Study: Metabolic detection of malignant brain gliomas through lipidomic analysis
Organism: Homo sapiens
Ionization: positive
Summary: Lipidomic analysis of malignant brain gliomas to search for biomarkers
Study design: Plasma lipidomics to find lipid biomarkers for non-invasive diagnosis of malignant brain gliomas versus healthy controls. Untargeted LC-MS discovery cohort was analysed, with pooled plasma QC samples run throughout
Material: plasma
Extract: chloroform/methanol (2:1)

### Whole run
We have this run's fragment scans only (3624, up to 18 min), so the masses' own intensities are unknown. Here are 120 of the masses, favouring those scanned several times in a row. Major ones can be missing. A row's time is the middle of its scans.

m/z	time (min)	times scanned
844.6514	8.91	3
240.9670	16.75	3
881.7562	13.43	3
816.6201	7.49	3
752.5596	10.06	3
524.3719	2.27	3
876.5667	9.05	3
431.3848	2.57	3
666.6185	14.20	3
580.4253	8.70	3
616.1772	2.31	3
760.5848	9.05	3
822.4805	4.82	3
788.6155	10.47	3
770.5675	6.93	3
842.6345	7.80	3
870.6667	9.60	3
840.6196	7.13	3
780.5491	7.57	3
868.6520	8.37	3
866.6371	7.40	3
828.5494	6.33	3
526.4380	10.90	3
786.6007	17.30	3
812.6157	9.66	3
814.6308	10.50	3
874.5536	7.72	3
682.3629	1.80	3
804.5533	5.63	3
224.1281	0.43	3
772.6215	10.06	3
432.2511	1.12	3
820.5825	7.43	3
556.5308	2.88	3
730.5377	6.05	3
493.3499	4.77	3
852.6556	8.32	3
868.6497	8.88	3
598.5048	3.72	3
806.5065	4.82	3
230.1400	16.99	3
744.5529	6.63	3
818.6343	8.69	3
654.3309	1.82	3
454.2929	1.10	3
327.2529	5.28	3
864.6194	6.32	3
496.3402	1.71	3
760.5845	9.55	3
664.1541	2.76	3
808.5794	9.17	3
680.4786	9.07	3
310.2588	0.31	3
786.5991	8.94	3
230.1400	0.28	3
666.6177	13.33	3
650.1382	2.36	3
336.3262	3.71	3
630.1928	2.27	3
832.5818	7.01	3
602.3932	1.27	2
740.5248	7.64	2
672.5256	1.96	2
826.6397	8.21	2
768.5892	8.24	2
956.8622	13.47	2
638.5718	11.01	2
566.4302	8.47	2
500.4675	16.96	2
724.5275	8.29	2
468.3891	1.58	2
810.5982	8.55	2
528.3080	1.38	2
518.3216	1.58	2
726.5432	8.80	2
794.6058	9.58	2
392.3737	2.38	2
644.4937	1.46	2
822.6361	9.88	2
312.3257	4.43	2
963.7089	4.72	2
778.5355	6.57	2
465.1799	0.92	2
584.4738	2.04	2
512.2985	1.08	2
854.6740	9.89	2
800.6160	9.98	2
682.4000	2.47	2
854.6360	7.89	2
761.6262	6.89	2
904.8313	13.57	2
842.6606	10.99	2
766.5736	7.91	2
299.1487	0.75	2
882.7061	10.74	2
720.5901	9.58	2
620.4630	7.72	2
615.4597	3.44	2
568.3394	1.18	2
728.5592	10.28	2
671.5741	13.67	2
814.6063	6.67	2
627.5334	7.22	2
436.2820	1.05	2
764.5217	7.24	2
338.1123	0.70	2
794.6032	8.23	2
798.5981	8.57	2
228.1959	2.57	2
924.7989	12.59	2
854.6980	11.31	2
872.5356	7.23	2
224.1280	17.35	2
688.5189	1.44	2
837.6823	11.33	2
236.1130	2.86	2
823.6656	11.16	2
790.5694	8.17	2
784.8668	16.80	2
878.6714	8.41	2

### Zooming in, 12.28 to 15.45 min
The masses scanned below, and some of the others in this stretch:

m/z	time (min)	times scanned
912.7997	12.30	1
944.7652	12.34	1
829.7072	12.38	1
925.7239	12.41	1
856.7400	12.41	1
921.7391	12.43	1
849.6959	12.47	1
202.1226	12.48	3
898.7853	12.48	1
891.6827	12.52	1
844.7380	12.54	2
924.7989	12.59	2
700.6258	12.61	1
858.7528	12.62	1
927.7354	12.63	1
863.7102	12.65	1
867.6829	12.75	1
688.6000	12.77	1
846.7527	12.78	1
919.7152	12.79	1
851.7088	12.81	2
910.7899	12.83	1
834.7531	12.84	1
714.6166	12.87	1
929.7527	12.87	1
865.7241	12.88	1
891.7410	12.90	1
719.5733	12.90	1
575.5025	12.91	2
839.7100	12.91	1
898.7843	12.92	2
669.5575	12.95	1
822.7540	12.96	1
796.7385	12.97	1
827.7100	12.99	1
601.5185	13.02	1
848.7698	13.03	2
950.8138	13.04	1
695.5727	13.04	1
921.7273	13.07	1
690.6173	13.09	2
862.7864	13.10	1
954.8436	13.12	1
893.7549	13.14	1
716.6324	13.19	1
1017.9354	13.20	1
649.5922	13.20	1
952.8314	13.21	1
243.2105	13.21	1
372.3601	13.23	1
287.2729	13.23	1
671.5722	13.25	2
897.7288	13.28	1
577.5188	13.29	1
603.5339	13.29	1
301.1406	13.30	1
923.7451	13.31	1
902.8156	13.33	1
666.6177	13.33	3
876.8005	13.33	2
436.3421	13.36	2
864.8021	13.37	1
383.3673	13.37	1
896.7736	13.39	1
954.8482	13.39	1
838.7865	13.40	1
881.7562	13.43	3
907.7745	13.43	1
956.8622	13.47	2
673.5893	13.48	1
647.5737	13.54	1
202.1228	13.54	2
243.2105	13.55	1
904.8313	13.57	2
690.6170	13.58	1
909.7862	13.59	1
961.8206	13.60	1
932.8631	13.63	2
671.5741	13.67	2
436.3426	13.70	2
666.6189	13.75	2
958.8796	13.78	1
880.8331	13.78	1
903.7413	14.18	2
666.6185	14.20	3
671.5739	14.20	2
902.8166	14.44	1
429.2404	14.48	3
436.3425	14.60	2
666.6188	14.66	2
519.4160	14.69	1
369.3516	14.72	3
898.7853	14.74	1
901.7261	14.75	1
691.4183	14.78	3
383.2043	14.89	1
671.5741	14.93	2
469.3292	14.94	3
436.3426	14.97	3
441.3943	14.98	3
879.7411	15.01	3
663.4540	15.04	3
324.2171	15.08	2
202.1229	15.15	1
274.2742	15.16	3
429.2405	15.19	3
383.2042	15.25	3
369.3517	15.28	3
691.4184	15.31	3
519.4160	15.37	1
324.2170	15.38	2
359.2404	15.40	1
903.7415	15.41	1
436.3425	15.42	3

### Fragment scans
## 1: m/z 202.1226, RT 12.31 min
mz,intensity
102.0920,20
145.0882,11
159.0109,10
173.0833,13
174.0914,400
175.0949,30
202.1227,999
Tentatively 6-ethoxy-2,4-dimethylquinoline, CCOc1ccc2nc(C)cc(C)c2c1 (C13H15NO, [M+H]+). (p = 0.66).
Peak formulas, by exact mass: 102.0920 C5H12NO+ | 174.0914 C11H12NO+ | 202.1227 C13H16NO+ precursor
Candidates for C13H15NO [M+H]+, with the chance of each: 6-ethoxy-2,4-dimethylquinoline, CCOc1ccc2nc(C)cc(C)c2c1, p=0.66 | none of these, p=0.34

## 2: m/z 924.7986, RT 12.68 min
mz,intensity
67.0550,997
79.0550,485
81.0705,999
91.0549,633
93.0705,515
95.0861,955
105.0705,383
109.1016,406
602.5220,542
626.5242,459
Tentative composition C59H106NO6+.
Peak formulas, by exact mass: 67.0550 C5H7+ | 79.0550 C6H7+ | 81.0705 C6H9+ | 91.0549 C7H7+ | 93.0705 C7H9+ | 95.0861 C7H11+ | 105.0705 C8H9+ | 109.1016 C8H13+

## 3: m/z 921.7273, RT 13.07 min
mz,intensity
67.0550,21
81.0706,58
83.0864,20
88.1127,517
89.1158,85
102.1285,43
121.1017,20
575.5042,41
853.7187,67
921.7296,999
Fragments with one fitting formula: 102.1285 C6H16N+, 88.1127 C5H14N+, 81.0706 C6H9+.

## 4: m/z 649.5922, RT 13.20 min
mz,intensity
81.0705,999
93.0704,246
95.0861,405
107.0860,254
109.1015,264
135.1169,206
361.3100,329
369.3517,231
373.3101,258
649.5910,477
A weak lead: CE 18:2, C45H76O2, [M+H]+. (p = 0.54).
Peak formulas, by exact mass: 81.0705 C6H9+ | 93.0704 C7H9+ | 95.0861 C7H11+ | 107.0860 C8H11+ | 109.1015 C8H13+ | 135.1169 C10H15+ | 361.3100 C24H41O2+ | 369.3517 C27H45+ | 373.3101 C25H41O2+ | 649.5910 C45H77O2+ precursor

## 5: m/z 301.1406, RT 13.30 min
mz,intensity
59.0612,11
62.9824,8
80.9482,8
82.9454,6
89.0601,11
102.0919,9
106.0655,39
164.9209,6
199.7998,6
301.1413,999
Tentative composition C16H22NaO4+. A better scan would help confirm this.

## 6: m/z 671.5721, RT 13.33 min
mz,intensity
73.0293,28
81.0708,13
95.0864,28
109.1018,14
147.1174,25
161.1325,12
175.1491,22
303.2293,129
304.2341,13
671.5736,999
Comes out with scan 4, and the two masses fit one molecule, C45H76O2, as [M+H]+ there and [M+Na]+ here. So this ion is probably C45H76NaO2+.
Peak formulas, by exact mass: 73.0293 C3H5O2+ | 81.0708 C6H9+ | 95.0864 C7H11+ | 109.1018 C8H13+ | 147.1174 C11H15+ | 161.1325 C12H17+ | 175.1491 C13H19+ | 303.2293 C18H32NaO2+ | 671.5736 C45H76NaO2+ precursor

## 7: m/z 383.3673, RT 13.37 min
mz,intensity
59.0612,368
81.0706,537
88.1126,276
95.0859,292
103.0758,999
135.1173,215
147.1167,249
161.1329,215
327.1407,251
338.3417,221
The ion is C28H47+. A better scan would help confirm this.

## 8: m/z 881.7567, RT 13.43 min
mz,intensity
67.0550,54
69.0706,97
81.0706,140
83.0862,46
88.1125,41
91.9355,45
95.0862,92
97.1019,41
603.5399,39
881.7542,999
Fragments with one fitting formula: 97.1019 C7H13+, 95.0862 C7H11+, 88.1125 C5H14N+, 83.0862 C6H11+, 81.0706 C6H9+, 69.0706 C5H9+, 67.0550 C5H7+.

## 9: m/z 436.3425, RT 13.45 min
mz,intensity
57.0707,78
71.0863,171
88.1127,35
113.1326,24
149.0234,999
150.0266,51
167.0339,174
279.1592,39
C26H46NO4+; most likely C26H42O4 as [M+NH4]+. No structure assigned. (p = 0.93).
Peak formulas, by exact mass: 57.0707 C4H9+ | 71.0863 C5H11+ | 149.0234 C8H5O3+ | 167.0339 C8H7O4+
Candidates for C26H42O4 [M+NH4]+, with the chance of each: Dinonyl phthalate, CCCCCCCCCOC(=O)c1ccccc1C(=O)OCCCCCCCCC, p=0.11 | Octyl decyl phthalate, CCCCCCCCCCOC(=O)c1ccccc1C(=O)OCCCCCCCC, p=0.05 | 1-O-heptyl 2-O-undecyl benzene-1,2-dicarboxylate, CCCCCCCCCCCOC(=O)c1ccccc1C(=O)OCCCCCCC, p=0.04 | bis(2-ethylheptyl) benzene-1,2-dicarboxylate, CCCCCC(CC)COC(=O)c1ccccc1C(=O)OCC(CC)CCCCC, p=0.03 | none of these, p=0.77

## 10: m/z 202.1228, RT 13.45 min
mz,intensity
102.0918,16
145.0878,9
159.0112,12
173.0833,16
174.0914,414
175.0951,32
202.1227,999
Tentatively 6-ethoxy-2,4-dimethylquinoline, CCOc1ccc2nc(C)cc(C)c2c1 (C13H15NO, [M+H]+). (p = 0.66).
Peak formulas, by exact mass: 174.0914 C11H12NO+ | 202.1227 C13H16NO+ precursor
Candidates for C13H15NO [M+H]+, with the chance of each: 6-ethoxy-2,4-dimethylquinoline, CCOc1ccc2nc(C)cc(C)c2c1, p=0.66 | none of these, p=0.34

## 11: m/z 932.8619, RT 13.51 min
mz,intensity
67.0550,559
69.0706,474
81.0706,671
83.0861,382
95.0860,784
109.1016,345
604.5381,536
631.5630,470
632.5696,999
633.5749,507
The ion is C59H114NO6+. (p = 0.98). Class: Glycerolipids.
Peak formulas, by exact mass: 67.0550 C5H7+ | 69.0706 C5H9+ | 81.0706 C6H9+ | 83.0861 C6H11+ | 95.0860 C7H11+ | 109.1016 C8H13+ | 633.5749 C40H75NO4+•

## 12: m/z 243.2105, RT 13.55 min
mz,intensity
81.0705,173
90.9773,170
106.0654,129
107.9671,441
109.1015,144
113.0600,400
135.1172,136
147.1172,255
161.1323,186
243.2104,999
The ion is C18H27+. (p = 0.93).
Peak formulas, by exact mass: 81.0705 C6H9+ | 109.1015 C8H13+ | 135.1172 C10H15+ | 147.1172 C11H15+ | 161.1323 C12H17+ | 243.2104 C18H27+ precursor
Candidates, with the chance of each: CC12CC=C3C4=C(CCCC4)CCC3C1CCC2 as [M+H]+, p=0.26 | CC12CCC3C4CCCC=C4CCC3C1CCC2O as [M+H-H2O]+, p=0.07 | none of these, p=0.67

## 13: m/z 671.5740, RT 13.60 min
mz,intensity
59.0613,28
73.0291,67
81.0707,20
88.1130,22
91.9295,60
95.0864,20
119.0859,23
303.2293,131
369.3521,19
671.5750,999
Likely the lipid CE 18:2 (C45H76O2, [M+Na]+). (p = 0.85).
Peak formulas, by exact mass: 73.0291 C3H5O2+ | 81.0707 C6H9+ | 95.0864 C7H11+ | 119.0859 C9H11+ | 303.2293 C18H32NaO2+ | 671.5750 C45H76NaO2+ precursor

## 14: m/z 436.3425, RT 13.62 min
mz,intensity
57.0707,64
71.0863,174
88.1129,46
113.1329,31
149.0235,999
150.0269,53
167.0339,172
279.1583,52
C26H46NO4+; most likely C26H42O4 as [M+NH4]+. No structure assigned. (p = 0.93). Class: Benzene and substituted derivatives.
Peak formulas, by exact mass: 57.0707 C4H9+ | 71.0863 C5H11+ | 149.0235 C8H5O3+ | 167.0339 C8H7O4+
Candidates for C26H42O4 [M+NH4]+, with the chance of each: Dinonyl phthalate, CCCCCCCCCOC(=O)c1ccccc1C(=O)OCCCCCCCCC, p=0.11 | Octyl decyl phthalate, CCCCCCCCCCOC(=O)c1ccccc1C(=O)OCCCCCCCC, p=0.05 | 1-O-heptyl 2-O-undecyl benzene-1,2-dicarboxylate, CCCCCCCCCCCOC(=O)c1ccccc1C(=O)OCCCCCCC, p=0.04 | bis(2-ethylheptyl) benzene-1,2-dicarboxylate, CCCCCC(CC)COC(=O)c1ccccc1C(=O)OCC(CC)CCCCC, p=0.03 | none of these, p=0.77

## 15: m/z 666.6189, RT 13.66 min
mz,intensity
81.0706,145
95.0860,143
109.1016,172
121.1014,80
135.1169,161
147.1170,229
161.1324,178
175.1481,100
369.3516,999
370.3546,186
Comes out with scan 13, and the two masses fit one molecule, C45H76O2, as [M+Na]+ there and [M+NH4]+ here. Level 3: CE 18:2 | C45H76O2 | [M+NH4]+.
Peak formulas, by exact mass: 81.0706 C6H9+ | 95.0860 C7H11+ | 109.1016 C8H13+ | 121.1014 C9H13+ | 135.1169 C10H15+ | 147.1170 C11H15+ | 161.1324 C12H17+ | 175.1481 C13H19+ | 369.3516 C27H45+

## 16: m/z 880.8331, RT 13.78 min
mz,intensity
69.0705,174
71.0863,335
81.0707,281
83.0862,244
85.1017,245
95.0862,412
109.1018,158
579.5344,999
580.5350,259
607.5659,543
The ion is C55H110NO6+. (p = 1.00).
Peak formulas, by exact mass: 69.0705 C5H9+ | 71.0863 C5H11+ | 81.0707 C6H9+ | 83.0862 C6H11+ | 85.1017 C6H13+ | 95.0862 C7H11+ | 109.1018 C8H13+ | 579.5344 C37H71O4+ | 607.5659 C39H75O4+

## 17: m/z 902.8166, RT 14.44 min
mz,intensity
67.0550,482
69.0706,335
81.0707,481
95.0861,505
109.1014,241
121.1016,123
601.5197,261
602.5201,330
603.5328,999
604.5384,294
The ion is C57H108NO6+. (p = 1.00). Class: Glycerolipids.
Peak formulas, by exact mass: 67.0550 C5H7+ | 69.0706 C5H9+ | 81.0707 C6H9+ | 95.0861 C7H11+ | 109.1014 C8H13+ | 121.1016 C9H13+ | 601.5197 C39H69O4+ | 602.5201 C38H68NO4+

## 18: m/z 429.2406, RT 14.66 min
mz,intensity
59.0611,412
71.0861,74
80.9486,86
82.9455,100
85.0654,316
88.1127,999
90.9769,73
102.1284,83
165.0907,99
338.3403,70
Fragments with one fitting formula: 102.1284 C6H16N+, 88.1127 C5H14N+, 85.0654 C5H9O+, 71.0861 C5H11+, 59.0611 C2H7N2+.

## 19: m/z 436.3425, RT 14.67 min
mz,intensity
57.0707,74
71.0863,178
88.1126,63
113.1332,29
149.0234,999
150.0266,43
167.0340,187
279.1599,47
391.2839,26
C26H46NO4+; most likely C26H42O4 as [M+NH4]+. No structure assigned. (p = 0.92).
Peak formulas, by exact mass: 57.0707 C4H9+ | 71.0863 C5H11+ | 149.0234 C8H5O3+ | 167.0340 C8H7O4+ | 279.1599 C16H23O4+
Candidates for C26H42O4 [M+NH4]+, with the chance of each: Dinonyl phthalate, CCCCCCCCCOC(=O)c1ccccc1C(=O)OCCCCCCCCC, p=0.11 | Octyl decyl phthalate, CCCCCCCCCCOC(=O)c1ccccc1C(=O)OCCCCCCCC, p=0.05 | 1-O-heptyl 2-O-undecyl benzene-1,2-dicarboxylate, CCCCCCCCCCCOC(=O)c1ccccc1C(=O)OCCCCCCC, p=0.04 | bis(2-ethylheptyl) benzene-1,2-dicarboxylate, CCCCCC(CC)COC(=O)c1ccccc1C(=O)OCC(CC)CCCCC, p=0.03 | none of these, p=0.77

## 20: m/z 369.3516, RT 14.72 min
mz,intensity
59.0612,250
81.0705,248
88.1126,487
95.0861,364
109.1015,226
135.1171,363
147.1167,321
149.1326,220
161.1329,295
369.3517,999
The ion is C27H45+. (p = 0.97). Class: Steroids and steroid derivatives. May be an in-source fragment.
Peak formulas, by exact mass: 81.0705 C6H9+ | 95.0861 C7H11+ | 109.1015 C8H13+ | 135.1171 C10H15+ | 147.1167 C11H15+ | 149.1326 C11H17+ | 161.1329 C12H17+ | 369.3517 C27H45+ precursor

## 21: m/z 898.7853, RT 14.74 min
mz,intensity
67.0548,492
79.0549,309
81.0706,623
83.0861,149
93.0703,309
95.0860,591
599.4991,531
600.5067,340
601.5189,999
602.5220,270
C57H104NO6+; most likely C57H100O6 as [M+NH4]+. No structure assigned. (p = 0.94).
Peak formulas, by exact mass: 67.0548 C5H7+ | 79.0549 C6H7+ | 81.0706 C6H9+ | 83.0861 C6H11+ | 93.0703 C7H9+ | 95.0860 C7H11+ | 601.5189 C39H69O4+

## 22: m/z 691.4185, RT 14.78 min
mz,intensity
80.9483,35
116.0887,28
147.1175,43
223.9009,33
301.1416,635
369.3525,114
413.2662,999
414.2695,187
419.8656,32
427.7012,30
Tentative composition C40H60NaO8+. (p = 0.68).
Peak formulas, by exact mass: 147.1175 C11H15+ | 301.1416 C16H22NaO4+ | 413.2662 C24H38NaO4+

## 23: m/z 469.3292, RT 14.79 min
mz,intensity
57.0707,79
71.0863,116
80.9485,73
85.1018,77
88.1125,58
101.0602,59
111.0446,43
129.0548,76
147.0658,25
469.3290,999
Tentative composition C28H46NaO4+. This ion alone may not settle the call. (p = 0.70).
Peak formulas, by exact mass: 57.0707 C4H9+ | 71.0863 C5H11+ | 85.1018 C6H13+ | 101.0602 C5H9O2+ | 111.0446 C6H7O2+ | 129.0548 C6H9O3+ | 147.0658 C6H11O4+ | 469.3290 C28H46NaO4+ precursor

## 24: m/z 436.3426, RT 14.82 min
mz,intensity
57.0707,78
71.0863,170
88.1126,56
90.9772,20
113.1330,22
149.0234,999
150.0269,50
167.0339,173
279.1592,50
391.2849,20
C26H46NO4+; most likely C26H42O4 as [M+NH4]+. No structure assigned. (p = 0.92).
Peak formulas, by exact mass: 57.0707 C4H9+ | 71.0863 C5H11+ | 149.0234 C8H5O3+ | 167.0339 C8H7O4+ | 279.1592 C16H23O4+
Candidates for C26H42O4 [M+NH4]+, with the chance of each: Dinonyl phthalate, CCCCCCCCCOC(=O)c1ccccc1C(=O)OCCCCCCCCC, p=0.11 | Octyl decyl phthalate, CCCCCCCCCCOC(=O)c1ccccc1C(=O)OCCCCCCCC, p=0.05 | 1-O-heptyl 2-O-undecyl benzene-1,2-dicarboxylate, CCCCCCCCCCCOC(=O)c1ccccc1C(=O)OCCCCCCC, p=0.04 | bis(2-ethylheptyl) benzene-1,2-dicarboxylate, CCCCCC(CC)COC(=O)c1ccccc1C(=O)OCC(CC)CCCCC, p=0.03 | none of these, p=0.77

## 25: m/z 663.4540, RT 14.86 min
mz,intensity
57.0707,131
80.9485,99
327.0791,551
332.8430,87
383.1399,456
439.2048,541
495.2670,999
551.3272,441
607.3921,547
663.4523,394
C42H64O4P+; most likely C42H63O4P as [M+H]+. No structure assigned. A better scan would help confirm this. (p = 0.90).
Peak formulas, by exact mass: 57.0707 C4H9+ | 327.0791 C18H16O4P+ | 439.2048 C26H32O4P+ | 495.2670 C30H40O4P+ | 607.3921 C38H56O4P+ | 663.4523 C42H64O4P+ precursor

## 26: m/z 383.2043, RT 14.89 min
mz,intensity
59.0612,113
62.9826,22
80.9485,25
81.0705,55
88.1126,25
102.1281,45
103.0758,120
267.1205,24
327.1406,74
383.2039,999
Tentatively Tributyl citrate, CCCCOC(=O)CC(O)(CC(=O)OCCCC)C(=O)OCCCC (C18H32O7, [M+Na]+).

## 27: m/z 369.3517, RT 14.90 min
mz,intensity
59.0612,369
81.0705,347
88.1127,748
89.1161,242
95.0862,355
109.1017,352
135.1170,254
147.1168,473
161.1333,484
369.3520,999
Tentative composition C27H45+. (p = 0.78).
Peak formulas, by exact mass: 81.0705 C6H9+ | 95.0862 C7H11+ | 109.1017 C8H13+ | 135.1170 C10H15+ | 147.1168 C11H15+ | 161.1333 C12H17+ | 369.3520 C27H45+ precursor

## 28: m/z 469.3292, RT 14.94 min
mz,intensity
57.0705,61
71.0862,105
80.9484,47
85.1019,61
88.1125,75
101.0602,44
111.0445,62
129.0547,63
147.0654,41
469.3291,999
Fragments with one fitting formula: 88.1125 C5H14N+, 85.1019 C6H13+, 71.0862 C5H11+, 57.0705 C4H9+.

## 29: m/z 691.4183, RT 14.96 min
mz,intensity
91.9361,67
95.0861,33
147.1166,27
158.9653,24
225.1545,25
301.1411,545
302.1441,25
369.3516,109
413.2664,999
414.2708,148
Tentative composition C40H60NaO8+. (p = 0.68).
Peak formulas, by exact mass: 301.1411 C16H22NaO4+ | 413.2664 C24H38NaO4+

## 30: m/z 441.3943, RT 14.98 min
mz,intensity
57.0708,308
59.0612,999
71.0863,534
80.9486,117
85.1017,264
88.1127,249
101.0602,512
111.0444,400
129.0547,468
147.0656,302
C27H53O4+; most likely C27H52O4 as [M+H]+. No structure assigned. (p = 0.90).
Peak formulas, by exact mass: 57.0708 C4H9+ | 71.0863 C5H11+ | 85.1017 C6H13+ | 101.0602 C5H9O2+ | 111.0444 C6H7O2+ | 129.0547 C6H9O3+ | 147.0656 C6H11O4+
Candidates for C27H52O4 [M+H]+, with the chance of each: CCCCCCCCCCCCCOC(=O)CCCCC(=O)OCCCCCCCC (in silico), p=0.14 | none of these, p=0.86

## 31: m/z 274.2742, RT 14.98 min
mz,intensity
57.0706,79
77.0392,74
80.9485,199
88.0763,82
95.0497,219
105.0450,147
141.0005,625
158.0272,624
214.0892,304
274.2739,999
The ion is C16H36NO2+. Some main peaks are unassigned, so the spectrum may be mixed.

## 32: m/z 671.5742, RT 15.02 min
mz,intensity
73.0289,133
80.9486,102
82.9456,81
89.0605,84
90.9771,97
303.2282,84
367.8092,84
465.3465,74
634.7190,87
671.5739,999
The ion is C45H76NaO2+. A better scan would help confirm this.

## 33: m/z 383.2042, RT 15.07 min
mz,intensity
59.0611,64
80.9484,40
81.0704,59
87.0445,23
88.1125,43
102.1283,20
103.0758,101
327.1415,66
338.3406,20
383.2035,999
[M+Na]+ of C18H32O7, probably Tributyl citrate, CCCCOC(=O)CC(O)(CC(=O)OCCCC)C(=O)OCCCC. (p = 0.71).
Peak formulas, by exact mass: 81.0704 C6H9+ | 87.0445 C4H7O2+ | 103.0758 C5H11O2+ (*C(=O)OCCCC) | 327.1415 C14H24NaO7+ | 383.2035 C18H32NaO7+ precursor
Candidates for C18H32O7 [M+Na]+, with the chance of each: Tributyl citrate, CCCCOC(=O)CC(O)(CC(=O)OCCCC)C(=O)OCCCC, p=0.71 | none of these, p=0.29

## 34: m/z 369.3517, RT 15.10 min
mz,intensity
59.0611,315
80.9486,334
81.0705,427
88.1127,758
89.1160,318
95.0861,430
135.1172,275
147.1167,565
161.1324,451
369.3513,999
Tentative composition C27H45+. (p = 0.78). Class: Steroids and steroid derivatives.
Peak formulas, by exact mass: 81.0705 C6H9+ | 95.0861 C7H11+ | 135.1172 C10H15+ | 147.1167 C11H15+ | 161.1324 C12H17+ | 369.3513 C27H45+ precursor

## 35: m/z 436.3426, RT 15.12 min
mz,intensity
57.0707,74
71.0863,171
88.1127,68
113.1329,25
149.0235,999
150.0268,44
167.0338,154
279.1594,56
C26H46NO4+; most likely C26H42O4 as [M+NH4]+. No structure assigned. (p = 0.92). Class: Benzene and substituted derivatives.
Peak formulas, by exact mass: 57.0707 C4H9+ | 71.0863 C5H11+ | 149.0235 C8H5O3+ | 167.0338 C8H7O4+ | 279.1594 C16H23O4+
Candidates for C26H42O4 [M+NH4]+, with the chance of each: Dinonyl phthalate, CCCCCCCCCOC(=O)c1ccccc1C(=O)OCCCCCCCCC, p=0.11 | Octyl decyl phthalate, CCCCCCCCCCOC(=O)c1ccccc1C(=O)OCCCCCCCC, p=0.05 | 1-O-heptyl 2-O-undecyl benzene-1,2-dicarboxylate, CCCCCCCCCCCOC(=O)c1ccccc1C(=O)OCCCCCCC, p=0.04 | bis(2-ethylheptyl) benzene-1,2-dicarboxylate, CCCCCC(CC)COC(=O)c1ccccc1C(=O)OCC(CC)CCCCC, p=0.03 | none of these, p=0.77

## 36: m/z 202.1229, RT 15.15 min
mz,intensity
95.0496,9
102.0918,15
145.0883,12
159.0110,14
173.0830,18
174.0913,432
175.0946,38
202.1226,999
Tentatively 6-ethoxy-2,4-dimethylquinoline, CCOc1ccc2nc(C)cc(C)c2c1 (C13H15NO, [M+H]+). (p = 0.66).
Peak formulas, by exact mass: 174.0913 C11H12NO+ | 202.1226 C13H16NO+ precursor
Candidates for C13H15NO [M+H]+, with the chance of each: 6-ethoxy-2,4-dimethylquinoline, CCOc1ccc2nc(C)cc(C)c2c1, p=0.66 | none of these, p=0.34

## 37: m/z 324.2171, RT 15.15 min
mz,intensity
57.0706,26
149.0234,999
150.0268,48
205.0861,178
Tentatively 2-O-(3-methylbutyl) 1-O-pentyl benzene-1,2-dicarboxylate, CCCCCOC(=O)c1ccccc1C(=O)OCCC(C)C or a related isomer (C18H26O4, [M+NH4]+). (p = 0.51).
Peak formulas, by exact mass: 149.0234 C8H5O3+

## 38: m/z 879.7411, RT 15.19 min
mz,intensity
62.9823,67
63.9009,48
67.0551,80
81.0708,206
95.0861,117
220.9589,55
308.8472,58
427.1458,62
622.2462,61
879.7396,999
A weak lead: HexCer 46:4;O2, C52H95NO8, [M+NH4]+. (p = 0.59).
Peak formulas, by exact mass: 67.0551 C5H7+ | 81.0708 C6H9+ | 95.0861 C7H11+ | 879.7396 C52H99N2O8+ precursor

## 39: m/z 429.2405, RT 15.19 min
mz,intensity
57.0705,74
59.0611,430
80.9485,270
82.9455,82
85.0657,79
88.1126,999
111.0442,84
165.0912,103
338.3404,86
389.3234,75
Fragments with one fitting formula: 88.1126 C5H14N+, 85.0657 C5H9O+, 59.0611 C2H7N2+, 57.0705 C4H9+.

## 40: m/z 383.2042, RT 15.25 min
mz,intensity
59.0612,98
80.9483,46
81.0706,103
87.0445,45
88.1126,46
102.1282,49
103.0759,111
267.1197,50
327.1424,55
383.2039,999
[M+Na]+ of C18H32O7, probably Tributyl citrate, CCCCOC(=O)CC(O)(CC(=O)OCCCC)C(=O)OCCCC. (p = 0.71).
Peak formulas, by exact mass: 81.0706 C6H9+ | 87.0445 C4H7O2+ | 103.0759 C5H11O2+ (*C(=O)OCCCC) | 327.1424 C14H24NaO7+ | 383.2039 C18H32NaO7+ precursor
Candidates for C18H32O7 [M+Na]+, with the chance of each: Tributyl citrate, CCCCOC(=O)CC(O)(CC(=O)OCCCC)C(=O)OCCCC, p=0.71 | none of these, p=0.29

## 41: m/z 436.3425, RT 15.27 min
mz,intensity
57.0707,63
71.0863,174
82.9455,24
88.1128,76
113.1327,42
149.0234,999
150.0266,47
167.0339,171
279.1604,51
C26H46NO4+; most likely C26H42O4 as [M+NH4]+. No structure assigned. (p = 0.92).
Peak formulas, by exact mass: 57.0707 C4H9+ | 71.0863 C5H11+ | 113.1327 C8H17+ | 149.0234 C8H5O3+ | 167.0339 C8H7O4+ | 279.1604 C16H23O4+
Candidates for C26H42O4 [M+NH4]+, with the chance of each: Dinonyl phthalate, CCCCCCCCCOC(=O)c1ccccc1C(=O)OCCCCCCCCC, p=0.11 | Octyl decyl phthalate, CCCCCCCCCCOC(=O)c1ccccc1C(=O)OCCCCCCCC, p=0.05 | 1-O-heptyl 2-O-undecyl benzene-1,2-dicarboxylate, CCCCCCCCCCCOC(=O)c1ccccc1C(=O)OCCCCCCC, p=0.04 | bis(2-ethylheptyl) benzene-1,2-dicarboxylate, CCCCCC(CC)COC(=O)c1ccccc1C(=O)OCC(CC)CCCCC, p=0.03 | none of these, p=0.77

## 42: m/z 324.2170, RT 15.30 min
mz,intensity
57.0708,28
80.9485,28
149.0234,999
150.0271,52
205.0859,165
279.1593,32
Tentatively 2-O-(3-methylbutyl) 1-O-pentyl benzene-1,2-dicarboxylate, CCCCCOC(=O)c1ccccc1C(=O)OCCC(C)C or a related isomer (C18H26O4, [M+NH4]+). (p = 0.51). Class: Benzene and substituted derivatives.
Peak formulas, by exact mass: 149.0234 C8H5O3+

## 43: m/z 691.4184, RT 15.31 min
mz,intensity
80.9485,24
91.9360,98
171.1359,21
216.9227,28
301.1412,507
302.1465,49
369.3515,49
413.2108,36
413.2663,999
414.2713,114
C40H60NaO8+; most likely C40H60O8 as [M+Na]+. No structure assigned. (p = 0.81).
Peak formulas, by exact mass: 301.1412 C16H22NaO4+ | 413.2663 C24H38NaO4+

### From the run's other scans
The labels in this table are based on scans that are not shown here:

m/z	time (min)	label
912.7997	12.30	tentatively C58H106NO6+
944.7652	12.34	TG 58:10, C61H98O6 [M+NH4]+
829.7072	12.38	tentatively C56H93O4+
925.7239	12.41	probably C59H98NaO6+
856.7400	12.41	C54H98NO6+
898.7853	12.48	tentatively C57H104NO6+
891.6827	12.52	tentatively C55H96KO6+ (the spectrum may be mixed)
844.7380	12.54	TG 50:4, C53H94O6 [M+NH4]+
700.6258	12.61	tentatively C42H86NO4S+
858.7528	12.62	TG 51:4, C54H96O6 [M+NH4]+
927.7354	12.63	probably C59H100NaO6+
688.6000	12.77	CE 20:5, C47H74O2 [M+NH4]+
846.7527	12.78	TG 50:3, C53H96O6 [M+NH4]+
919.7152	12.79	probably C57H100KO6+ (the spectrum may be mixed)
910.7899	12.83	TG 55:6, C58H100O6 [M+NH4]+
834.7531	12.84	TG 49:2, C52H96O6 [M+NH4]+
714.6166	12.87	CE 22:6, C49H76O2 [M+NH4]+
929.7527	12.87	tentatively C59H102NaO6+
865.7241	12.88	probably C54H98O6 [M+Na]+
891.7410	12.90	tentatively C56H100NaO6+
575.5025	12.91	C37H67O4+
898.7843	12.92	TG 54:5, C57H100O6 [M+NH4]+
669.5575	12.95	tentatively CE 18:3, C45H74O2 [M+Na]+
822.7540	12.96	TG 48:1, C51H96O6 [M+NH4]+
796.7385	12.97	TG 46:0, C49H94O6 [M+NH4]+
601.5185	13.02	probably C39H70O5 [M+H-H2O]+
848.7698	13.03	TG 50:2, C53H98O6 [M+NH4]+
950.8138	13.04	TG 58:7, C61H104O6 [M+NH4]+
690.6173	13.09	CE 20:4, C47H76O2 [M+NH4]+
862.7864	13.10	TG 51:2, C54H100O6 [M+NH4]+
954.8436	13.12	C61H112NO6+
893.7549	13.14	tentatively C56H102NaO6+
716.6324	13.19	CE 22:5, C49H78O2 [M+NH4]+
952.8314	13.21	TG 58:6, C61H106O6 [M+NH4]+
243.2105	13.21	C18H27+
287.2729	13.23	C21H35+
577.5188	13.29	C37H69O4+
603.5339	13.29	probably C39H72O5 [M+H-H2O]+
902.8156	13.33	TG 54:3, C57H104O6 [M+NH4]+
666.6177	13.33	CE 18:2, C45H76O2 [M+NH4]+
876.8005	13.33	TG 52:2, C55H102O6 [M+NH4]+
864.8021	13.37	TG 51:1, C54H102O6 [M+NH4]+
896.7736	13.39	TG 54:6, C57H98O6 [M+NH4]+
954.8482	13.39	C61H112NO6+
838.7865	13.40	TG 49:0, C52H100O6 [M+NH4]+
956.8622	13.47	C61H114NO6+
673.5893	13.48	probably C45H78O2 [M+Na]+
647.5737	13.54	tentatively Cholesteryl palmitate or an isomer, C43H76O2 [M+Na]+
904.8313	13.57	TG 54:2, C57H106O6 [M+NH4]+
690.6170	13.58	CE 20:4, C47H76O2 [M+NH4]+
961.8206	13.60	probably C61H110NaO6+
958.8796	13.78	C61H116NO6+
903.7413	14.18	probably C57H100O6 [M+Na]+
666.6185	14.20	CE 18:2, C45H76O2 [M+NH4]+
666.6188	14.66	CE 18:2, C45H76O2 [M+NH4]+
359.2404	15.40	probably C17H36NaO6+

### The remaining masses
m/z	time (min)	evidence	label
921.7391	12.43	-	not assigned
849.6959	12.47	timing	probably [M+Na]+ of the molecule that gives 844.7380 (TG 50:4)
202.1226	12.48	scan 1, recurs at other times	tentatively 6-ethoxy-2,4-dimethylquinoline, C13H15NO [M+H]+ (perhaps background, or a peak's tail)
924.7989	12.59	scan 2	tentatively C59H106NO6+
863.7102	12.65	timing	probably [M+Na]+ of the molecule that gives 858.7528 (TG 51:4)
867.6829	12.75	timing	probably [M+K]+ of the molecule that gives 846.7527 (TG 50:3)
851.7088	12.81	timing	probably [M+Na]+ of the molecule that gives 846.7527 (TG 50:3)
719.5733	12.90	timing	probably [M+Na]+ of the molecule that gives 714.6166 (CE 22:6)
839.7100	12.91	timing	probably [M+Na]+ of the molecule that gives 834.7531 (TG 49:2)
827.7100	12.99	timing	probably [M+Na]+ of the molecule that gives 822.7540 (TG 48:1)
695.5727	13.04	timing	probably [M+Na]+ of the molecule that gives 690.6173 (CE 20:4)
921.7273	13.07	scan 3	not assigned
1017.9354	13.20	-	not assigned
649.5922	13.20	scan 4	tentatively CE 18:2, C45H76O2 [M+H]+
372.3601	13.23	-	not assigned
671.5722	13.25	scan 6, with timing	probably [M+Na]+ of the molecule that gives 666.6177 (CE 18:2)
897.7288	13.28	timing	probably [M+K]+ of the molecule that gives 876.8005 (TG 52:2)
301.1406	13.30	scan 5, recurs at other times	tentatively C16H22NaO4+ (perhaps background, or a peak's tail)
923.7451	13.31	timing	probably [M+K]+ of the molecule that gives 902.8156 (TG 54:3)
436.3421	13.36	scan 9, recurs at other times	probably C26H42O4 [M+NH4]+ (perhaps background, or a peak's tail)
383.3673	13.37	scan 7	probably C28H47+
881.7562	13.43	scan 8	not assigned
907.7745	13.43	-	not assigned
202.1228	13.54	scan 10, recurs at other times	tentatively 6-ethoxy-2,4-dimethylquinoline, C13H15NO [M+H]+ (perhaps background, or a peak's tail)
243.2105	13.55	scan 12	C18H27+
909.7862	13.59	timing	probably [M+Na]+ of the molecule that gives 904.8313 (TG 54:2)
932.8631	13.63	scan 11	C59H114NO6+
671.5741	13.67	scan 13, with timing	probably [M+Na]+ of the molecule that gives 666.6189 (CE 18:2)
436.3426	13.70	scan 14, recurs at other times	probably C26H42O4 [M+NH4]+ (perhaps background, or a peak's tail)
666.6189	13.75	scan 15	CE 18:2, C45H76O2 [M+NH4]+
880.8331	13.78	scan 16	C55H110NO6+
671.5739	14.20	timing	probably [M+Na]+ of the molecule that gives 666.6185 (CE 18:2)
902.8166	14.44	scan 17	C57H108NO6+
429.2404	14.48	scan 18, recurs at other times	not assigned (perhaps background, or a peak's tail)
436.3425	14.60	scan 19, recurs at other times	probably C26H42O4 [M+NH4]+ (perhaps background, or a peak's tail)
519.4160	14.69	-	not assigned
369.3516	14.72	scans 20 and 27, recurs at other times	C27H45+ (perhaps background, or a peak's tail)
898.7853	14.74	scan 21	probably C57H100O6 [M+NH4]+
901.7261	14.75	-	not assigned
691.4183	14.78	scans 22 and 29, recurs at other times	tentatively C40H60NaO8+ (perhaps background, or a peak's tail)
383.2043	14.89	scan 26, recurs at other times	tentatively Tributyl citrate, C18H32O7 [M+Na]+, usually a lab contaminant (perhaps background, or a peak's tail)
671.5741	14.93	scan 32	probably C45H76NaO2+
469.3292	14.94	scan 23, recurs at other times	tentatively C28H46NaO4+ (perhaps background, or a peak's tail)
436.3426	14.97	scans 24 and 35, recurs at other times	probably C26H42O4 [M+NH4]+ (perhaps background, or a peak's tail)
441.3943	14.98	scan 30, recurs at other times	probably C27H52O4 [M+H]+ (perhaps background, or a peak's tail)
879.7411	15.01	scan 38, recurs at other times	tentatively HexCer 46:4;O2, C52H95NO8 [M+NH4]+ (perhaps background, or a peak's tail)
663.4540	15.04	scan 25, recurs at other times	probably C42H63O4P [M+H]+ (perhaps background, or a peak's tail)
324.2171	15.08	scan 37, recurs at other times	tentatively 2-O-(3-methylbutyl) 1-O-pentyl benzene-1,2-dicarboxylate or an isomer, C18H26O4 [M+NH4]+, usually a lab contaminant (perhaps background, or a peak's tail)
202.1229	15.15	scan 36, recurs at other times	tentatively 6-ethoxy-2,4-dimethylquinoline, C13H15NO [M+H]+ (perhaps background, or a peak's tail)
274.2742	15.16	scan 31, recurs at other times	probably C16H36NO2+ (the spectrum may be mixed) (perhaps background, or a peak's tail)
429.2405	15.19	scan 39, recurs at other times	not assigned (perhaps background, or a peak's tail)
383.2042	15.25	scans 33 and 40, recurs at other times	likely Tributyl citrate, C18H32O7 [M+Na]+, usually a lab contaminant (perhaps background, or a peak's tail)
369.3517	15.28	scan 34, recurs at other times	tentatively C27H45+ (perhaps background, or a peak's tail)
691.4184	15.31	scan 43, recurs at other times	probably C40H60O8 [M+Na]+ (perhaps background, or a peak's tail)
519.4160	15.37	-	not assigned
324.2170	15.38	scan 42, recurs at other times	tentatively 2-O-(3-methylbutyl) 1-O-pentyl benzene-1,2-dicarboxylate or an isomer, C18H26O4 [M+NH4]+, usually a lab contaminant (perhaps background, or a peak's tail)
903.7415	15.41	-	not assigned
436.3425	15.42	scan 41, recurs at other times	probably C26H42O4 [M+NH4]+ (perhaps background, or a peak's tail)

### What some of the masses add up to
- At 12.54 min, 2 masses probably come from one molecule, TG 50:4 (C53H94O6): 844.7380 [M+NH4]+ and 849.6959 [M+Na]+.
- At 12.62 min, 2 masses probably come from one molecule, TG 51:4 (C54H96O6): 858.7528 [M+NH4]+ and 863.7102 [M+Na]+.
- At 12.78 min, 3 masses probably come from one molecule, TG 50:3 (C53H96O6): 846.7527 [M+NH4]+, 851.7088 [M+Na]+ and 867.6829 [M+K]+.
- At 12.84 min, 2 masses probably come from one molecule, TG 49:2 (C52H96O6): 834.7531 [M+NH4]+ and 839.7100 [M+Na]+.
- At 12.87 min, 2 masses probably come from one molecule, CE 22:6 (C49H76O2): 714.6166 [M+NH4]+ and 719.5733 [M+Na]+.
- At 12.96 min, 2 masses probably come from one molecule, TG 48:1 (C51H96O6): 822.7540 [M+NH4]+ and 827.7100 [M+Na]+.
- At 13.09 min, 2 masses probably come from one molecule, CE 20:4 (C47H76O2): 690.6173 [M+NH4]+ and 695.5727 [M+Na]+.
- At 13.33 min, 2 masses probably come from one molecule, TG 54:3 (C57H104O6): 902.8156 [M+NH4]+ and 923.7451 [M+K]+.
- At 13.33 min, 2 masses probably come from one molecule, CE 18:2 (C45H76O2): 666.6177 [M+NH4]+ and 671.5722 [M+Na]+.
- At 13.33 min, 2 masses probably come from one molecule, TG 52:2 (C55H102O6): 876.8005 [M+NH4]+ and 897.7288 [M+K]+.
- At 13.57 min, 2 masses probably come from one molecule, TG 54:2 (C57H106O6): 904.8313 [M+NH4]+ and 909.7862 [M+Na]+.
- At 13.75 min, 2 masses probably come from one molecule, CE 18:2 (C45H76O2): 666.6189 [M+NH4]+ and 671.5741 [M+Na]+.
- At 14.20 min, 2 masses probably come from one molecule, CE 18:2 (C45H76O2): 666.6185 [M+NH4]+ and 671.5739 [M+Na]+.